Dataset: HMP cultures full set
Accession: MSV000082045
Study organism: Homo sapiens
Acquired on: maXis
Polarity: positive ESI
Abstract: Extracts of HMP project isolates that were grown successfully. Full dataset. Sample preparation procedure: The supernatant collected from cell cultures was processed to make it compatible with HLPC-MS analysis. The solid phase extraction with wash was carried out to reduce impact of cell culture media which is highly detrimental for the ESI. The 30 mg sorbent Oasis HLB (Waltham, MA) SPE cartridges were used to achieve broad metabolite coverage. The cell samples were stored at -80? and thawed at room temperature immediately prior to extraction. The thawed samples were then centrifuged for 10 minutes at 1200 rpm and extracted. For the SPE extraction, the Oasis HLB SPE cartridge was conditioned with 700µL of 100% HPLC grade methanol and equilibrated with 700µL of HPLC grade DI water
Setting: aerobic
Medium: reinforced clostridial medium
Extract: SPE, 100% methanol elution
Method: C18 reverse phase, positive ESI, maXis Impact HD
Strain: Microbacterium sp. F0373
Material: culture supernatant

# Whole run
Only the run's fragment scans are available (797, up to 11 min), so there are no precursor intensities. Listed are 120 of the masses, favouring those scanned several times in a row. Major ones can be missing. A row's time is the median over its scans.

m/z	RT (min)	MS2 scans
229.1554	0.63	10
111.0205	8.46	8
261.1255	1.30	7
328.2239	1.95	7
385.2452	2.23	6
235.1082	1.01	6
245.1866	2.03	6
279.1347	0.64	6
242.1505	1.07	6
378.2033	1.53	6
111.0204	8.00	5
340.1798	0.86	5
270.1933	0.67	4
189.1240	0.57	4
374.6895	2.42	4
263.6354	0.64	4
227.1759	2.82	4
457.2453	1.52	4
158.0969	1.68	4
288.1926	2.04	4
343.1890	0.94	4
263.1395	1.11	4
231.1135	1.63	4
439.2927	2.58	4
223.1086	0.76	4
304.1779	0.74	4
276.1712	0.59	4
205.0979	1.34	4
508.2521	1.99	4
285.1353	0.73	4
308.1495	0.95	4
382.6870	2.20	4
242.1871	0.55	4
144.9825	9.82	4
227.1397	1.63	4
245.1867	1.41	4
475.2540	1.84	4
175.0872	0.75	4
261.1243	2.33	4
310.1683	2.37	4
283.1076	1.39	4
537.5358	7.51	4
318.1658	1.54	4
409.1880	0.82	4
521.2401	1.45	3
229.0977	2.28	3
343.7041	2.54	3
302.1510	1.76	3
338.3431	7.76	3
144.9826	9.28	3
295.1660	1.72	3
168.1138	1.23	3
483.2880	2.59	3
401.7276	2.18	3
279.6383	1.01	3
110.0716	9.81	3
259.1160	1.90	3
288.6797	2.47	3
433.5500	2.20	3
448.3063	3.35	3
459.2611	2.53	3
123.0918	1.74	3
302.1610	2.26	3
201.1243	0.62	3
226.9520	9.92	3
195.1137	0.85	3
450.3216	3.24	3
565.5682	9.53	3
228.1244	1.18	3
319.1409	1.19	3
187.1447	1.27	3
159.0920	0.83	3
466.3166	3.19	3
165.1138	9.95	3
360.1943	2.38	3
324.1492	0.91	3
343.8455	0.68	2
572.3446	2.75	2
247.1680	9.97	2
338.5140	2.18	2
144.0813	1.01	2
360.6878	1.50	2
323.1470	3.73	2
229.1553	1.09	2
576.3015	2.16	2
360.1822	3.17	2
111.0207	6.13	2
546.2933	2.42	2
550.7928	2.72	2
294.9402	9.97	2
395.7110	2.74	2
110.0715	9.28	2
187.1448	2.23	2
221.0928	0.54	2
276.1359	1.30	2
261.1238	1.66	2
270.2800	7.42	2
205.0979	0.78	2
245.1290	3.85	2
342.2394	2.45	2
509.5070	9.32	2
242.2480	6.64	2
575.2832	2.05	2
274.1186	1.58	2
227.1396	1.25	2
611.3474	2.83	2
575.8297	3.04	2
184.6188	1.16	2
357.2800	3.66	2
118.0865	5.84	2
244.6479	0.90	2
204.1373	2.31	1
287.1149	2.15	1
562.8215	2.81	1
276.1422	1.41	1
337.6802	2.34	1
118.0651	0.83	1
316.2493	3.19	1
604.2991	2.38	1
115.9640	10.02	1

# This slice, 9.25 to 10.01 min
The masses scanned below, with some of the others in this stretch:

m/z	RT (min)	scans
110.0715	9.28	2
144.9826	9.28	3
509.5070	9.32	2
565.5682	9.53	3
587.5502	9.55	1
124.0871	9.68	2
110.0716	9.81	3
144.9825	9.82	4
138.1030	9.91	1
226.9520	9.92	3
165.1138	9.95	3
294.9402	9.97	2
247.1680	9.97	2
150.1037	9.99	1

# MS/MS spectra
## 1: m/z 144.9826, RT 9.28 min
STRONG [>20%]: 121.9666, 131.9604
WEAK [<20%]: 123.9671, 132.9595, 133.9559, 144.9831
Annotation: Likely inorganic or metal-containing ion. Estimated probability 0.80.

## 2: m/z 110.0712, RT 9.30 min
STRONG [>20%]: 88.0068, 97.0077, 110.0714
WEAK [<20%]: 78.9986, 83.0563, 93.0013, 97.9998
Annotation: Ion formula C5H8N3+; adduct and structure open. A better scan would help confirm this.

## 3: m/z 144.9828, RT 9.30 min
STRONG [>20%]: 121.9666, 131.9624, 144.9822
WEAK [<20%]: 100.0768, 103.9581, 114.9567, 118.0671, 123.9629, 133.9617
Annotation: Likely inorganic or metal-containing ion. Estimated probability 0.80.

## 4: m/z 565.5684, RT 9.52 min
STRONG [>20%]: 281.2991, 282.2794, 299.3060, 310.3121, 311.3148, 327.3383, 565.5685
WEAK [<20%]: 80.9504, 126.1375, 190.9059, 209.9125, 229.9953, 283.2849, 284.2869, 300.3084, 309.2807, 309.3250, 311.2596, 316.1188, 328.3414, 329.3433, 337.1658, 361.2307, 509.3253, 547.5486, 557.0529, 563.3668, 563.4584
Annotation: Likely N-[2-(hexadecanoylamino)ethyl]octadecanamide, CCCCCCCCCCCCCCCCCC(=O)NCCNC(=O)CCCCCCCCCCCCCCC or a close isomer (C36H72N2O2, [M+H]+). Estimated probability 0.72.

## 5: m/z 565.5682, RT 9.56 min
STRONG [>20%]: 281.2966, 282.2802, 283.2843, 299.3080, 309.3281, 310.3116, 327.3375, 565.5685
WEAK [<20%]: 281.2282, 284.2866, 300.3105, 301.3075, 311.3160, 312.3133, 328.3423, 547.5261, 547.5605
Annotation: Likely N-[2-(hexadecanoylamino)ethyl]octadecanamide, CCCCCCCCCCCCCCCCCC(=O)NCCNC(=O)CCCCCCCCCCCCCCC or a close isomer (C36H72N2O2, [M+H]+). Estimated probability 0.73. Class: Fatty Acyls.

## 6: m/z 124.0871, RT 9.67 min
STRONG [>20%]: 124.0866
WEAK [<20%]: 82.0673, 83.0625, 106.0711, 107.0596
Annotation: Ion formula C6H10N3+; adduct and structure open. A better scan would help confirm this.

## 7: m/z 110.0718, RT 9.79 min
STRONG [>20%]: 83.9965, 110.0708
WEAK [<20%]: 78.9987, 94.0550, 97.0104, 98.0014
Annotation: Best ion formula, uncertain: C5H8N3+.

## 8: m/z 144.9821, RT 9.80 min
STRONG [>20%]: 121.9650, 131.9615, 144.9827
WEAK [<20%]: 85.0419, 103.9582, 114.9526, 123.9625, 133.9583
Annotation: Likely inorganic or metal-containing ion. Estimated probability 0.80.

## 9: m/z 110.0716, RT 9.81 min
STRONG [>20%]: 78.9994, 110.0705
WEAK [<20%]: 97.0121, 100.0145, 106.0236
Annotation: Ion formula C5H8N3+; adduct and structure open. A better scan would help confirm this.

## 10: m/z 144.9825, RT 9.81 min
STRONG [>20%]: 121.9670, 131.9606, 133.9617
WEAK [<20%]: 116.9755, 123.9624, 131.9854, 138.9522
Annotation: Likely inorganic or metal-containing ion. Estimated probability 0.80.

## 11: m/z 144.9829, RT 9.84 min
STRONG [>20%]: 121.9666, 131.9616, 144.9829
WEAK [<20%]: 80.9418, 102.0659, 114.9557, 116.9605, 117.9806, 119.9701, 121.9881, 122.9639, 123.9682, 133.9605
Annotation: Likely inorganic or metal-containing ion. Estimated probability 0.80.

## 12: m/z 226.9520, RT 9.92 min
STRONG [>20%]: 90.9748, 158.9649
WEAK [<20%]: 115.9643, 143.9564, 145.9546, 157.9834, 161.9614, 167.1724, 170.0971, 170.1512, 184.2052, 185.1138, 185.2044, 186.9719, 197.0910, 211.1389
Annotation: Likely salt cluster ion. Estimated probability 0.97.

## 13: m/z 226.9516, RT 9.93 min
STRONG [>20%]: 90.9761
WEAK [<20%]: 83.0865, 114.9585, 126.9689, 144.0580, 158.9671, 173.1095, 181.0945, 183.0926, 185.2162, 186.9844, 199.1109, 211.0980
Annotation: Likely salt cluster ion. A better scan would help confirm this. Estimated probability 0.95.

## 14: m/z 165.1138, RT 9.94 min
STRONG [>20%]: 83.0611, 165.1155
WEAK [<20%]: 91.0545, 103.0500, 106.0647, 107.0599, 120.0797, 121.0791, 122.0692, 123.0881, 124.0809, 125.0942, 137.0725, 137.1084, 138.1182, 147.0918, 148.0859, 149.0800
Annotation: The ion at 83.0611 would be the monomer if this is a proton-bound dimer. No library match. No confident formula. Low-mass fragments fit 137.1084 C8H13N2+, 91.0545 C7H7+, 83.0611 C4H7N2+.

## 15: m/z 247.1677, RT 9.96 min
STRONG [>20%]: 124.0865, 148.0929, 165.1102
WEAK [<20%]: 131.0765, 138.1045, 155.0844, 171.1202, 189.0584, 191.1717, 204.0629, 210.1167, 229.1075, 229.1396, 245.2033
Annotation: Best ion formula, uncertain: C12H19N6+. A better scan would help confirm this. Estimated probability 0.89.

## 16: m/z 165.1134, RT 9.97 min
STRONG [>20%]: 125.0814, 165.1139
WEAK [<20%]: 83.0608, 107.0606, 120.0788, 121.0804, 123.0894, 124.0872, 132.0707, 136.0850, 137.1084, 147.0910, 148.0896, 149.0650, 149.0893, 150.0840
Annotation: Ion formula C8H13N4+; adduct and structure open. A better scan would help confirm this.

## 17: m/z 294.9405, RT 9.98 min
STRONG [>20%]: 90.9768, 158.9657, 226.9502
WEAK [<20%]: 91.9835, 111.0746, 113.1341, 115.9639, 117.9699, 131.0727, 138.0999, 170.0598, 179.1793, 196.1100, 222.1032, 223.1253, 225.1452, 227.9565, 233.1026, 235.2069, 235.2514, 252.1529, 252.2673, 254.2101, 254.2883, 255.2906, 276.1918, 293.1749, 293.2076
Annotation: Likely salt cluster ion. A better scan would help confirm this. Estimated probability 0.78.

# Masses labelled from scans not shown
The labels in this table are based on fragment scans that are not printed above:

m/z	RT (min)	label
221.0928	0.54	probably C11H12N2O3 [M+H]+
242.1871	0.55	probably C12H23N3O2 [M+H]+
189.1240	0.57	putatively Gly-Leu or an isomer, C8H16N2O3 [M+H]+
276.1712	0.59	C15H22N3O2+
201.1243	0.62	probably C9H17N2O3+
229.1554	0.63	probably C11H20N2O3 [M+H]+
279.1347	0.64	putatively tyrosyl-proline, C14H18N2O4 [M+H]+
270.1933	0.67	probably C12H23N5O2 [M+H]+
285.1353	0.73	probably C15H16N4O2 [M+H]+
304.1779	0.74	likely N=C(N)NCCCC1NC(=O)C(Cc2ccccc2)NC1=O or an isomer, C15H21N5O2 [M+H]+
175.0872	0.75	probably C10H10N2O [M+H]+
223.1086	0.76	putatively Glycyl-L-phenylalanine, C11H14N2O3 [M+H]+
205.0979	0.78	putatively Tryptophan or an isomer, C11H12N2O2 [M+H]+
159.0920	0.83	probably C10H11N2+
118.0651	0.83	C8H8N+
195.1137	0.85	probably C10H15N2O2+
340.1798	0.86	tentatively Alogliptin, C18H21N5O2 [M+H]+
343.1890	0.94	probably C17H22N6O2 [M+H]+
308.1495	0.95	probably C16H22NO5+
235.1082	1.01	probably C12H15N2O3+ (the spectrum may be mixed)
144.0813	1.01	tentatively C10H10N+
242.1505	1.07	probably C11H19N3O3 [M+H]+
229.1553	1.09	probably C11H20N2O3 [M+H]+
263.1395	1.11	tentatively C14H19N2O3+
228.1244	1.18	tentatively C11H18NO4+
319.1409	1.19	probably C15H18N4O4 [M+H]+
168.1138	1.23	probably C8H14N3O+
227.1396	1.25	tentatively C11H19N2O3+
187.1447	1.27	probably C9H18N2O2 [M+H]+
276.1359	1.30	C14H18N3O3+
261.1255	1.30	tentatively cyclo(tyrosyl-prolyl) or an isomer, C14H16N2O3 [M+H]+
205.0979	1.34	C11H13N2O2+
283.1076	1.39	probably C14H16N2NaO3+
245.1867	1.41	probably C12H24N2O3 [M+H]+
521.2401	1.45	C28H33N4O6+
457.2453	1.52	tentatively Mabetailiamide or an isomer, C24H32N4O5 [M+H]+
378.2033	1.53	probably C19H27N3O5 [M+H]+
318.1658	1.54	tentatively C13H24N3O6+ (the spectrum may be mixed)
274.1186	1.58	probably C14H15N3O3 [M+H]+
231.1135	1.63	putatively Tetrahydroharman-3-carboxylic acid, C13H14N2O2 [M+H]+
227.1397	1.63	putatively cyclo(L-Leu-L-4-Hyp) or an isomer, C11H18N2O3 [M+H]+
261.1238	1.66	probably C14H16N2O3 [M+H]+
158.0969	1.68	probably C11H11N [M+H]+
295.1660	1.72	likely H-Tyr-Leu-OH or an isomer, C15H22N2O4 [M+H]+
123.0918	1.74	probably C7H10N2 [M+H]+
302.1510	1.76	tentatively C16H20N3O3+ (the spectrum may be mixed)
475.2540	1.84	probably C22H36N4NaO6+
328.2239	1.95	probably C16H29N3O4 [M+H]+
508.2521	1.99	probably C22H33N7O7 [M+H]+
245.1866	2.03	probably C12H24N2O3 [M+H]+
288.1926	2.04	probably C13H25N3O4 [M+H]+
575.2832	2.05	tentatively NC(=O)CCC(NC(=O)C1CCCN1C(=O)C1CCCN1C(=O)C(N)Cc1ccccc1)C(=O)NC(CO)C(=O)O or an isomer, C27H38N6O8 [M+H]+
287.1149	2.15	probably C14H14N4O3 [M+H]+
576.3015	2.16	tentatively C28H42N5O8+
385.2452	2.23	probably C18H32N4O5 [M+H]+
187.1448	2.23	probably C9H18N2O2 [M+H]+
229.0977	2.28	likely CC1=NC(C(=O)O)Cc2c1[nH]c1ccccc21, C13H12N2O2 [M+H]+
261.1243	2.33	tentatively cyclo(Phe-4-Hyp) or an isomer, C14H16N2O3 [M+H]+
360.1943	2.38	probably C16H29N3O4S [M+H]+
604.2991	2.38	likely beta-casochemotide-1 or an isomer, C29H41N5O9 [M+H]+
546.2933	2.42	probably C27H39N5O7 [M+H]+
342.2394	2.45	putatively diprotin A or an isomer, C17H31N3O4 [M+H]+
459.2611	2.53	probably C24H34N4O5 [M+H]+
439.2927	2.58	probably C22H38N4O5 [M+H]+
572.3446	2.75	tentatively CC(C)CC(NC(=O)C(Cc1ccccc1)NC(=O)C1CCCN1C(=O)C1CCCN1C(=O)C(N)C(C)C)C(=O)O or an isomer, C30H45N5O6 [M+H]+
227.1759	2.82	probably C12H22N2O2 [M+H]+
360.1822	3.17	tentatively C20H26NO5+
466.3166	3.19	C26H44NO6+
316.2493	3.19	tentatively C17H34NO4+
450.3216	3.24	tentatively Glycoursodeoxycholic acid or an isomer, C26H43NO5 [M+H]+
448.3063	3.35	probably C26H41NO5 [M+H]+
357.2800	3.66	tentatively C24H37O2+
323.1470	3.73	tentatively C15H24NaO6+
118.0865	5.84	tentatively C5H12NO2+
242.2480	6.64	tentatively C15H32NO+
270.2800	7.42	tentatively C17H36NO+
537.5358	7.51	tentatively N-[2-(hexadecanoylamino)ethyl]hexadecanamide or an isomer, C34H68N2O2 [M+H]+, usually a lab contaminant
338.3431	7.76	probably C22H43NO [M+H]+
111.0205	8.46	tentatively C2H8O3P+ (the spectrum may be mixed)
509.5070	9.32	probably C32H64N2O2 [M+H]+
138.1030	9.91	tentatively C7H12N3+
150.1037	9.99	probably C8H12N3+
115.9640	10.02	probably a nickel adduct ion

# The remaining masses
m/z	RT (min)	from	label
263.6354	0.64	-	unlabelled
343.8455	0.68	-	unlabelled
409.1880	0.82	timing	probably [2M+H]+ of the molecule that gives 205.0979 (putatively Tryptophan or an isomer)
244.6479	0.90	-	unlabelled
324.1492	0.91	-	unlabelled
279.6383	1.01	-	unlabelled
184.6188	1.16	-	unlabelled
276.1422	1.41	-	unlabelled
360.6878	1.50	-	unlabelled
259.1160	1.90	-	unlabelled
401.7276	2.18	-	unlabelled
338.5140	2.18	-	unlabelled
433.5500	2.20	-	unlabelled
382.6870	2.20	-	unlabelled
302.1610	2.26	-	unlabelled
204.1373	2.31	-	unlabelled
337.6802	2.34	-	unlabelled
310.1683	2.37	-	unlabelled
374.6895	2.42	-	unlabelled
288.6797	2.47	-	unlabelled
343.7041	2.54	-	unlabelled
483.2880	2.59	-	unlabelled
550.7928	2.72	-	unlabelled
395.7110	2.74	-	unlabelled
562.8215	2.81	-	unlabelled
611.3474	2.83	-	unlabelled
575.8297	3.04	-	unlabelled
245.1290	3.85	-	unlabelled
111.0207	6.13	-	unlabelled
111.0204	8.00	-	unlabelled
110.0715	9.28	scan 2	probably C5H8N3+
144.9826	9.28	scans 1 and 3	probably an inorganic or metal-containing ion
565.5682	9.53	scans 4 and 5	likely N-[2-(hexadecanoylamino)ethyl]octadecanamide or an isomer, C36H72N2O2 [M+H]+, usually a lab contaminant
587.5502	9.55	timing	probably [M+Na]+ of the molecule that gives 565.5682 (likely N-[2-(hexadecanoylamino)ethyl]octadecanamide or an isomer), usually a lab contaminant
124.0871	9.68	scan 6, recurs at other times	probably C6H10N3+ (perhaps background, or a peak's tail)
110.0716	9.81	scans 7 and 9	tentatively C5H8N3+
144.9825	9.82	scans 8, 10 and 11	probably an inorganic or metal-containing ion
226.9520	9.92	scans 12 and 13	probably a salt cluster ion
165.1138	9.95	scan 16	probably C8H13N4+
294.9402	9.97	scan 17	probably a salt cluster ion
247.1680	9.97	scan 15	tentatively C12H19N6+

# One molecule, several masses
- At 0.78 min, 2 masses probably come from one molecule, putatively Tryptophan or an isomer (C11H12N2O2): 205.0979 [M+H]+ and 409.1880 [2M+H]+.
- At 9.53 min, 2 masses probably come from one molecule, likely N-[2-(hexadecanoylamino)ethyl]octadecanamide or an isomer (C36H72N2O2), usually a lab contaminant: 565.5682 [M+H]+ and 587.5502 [M+Na]+.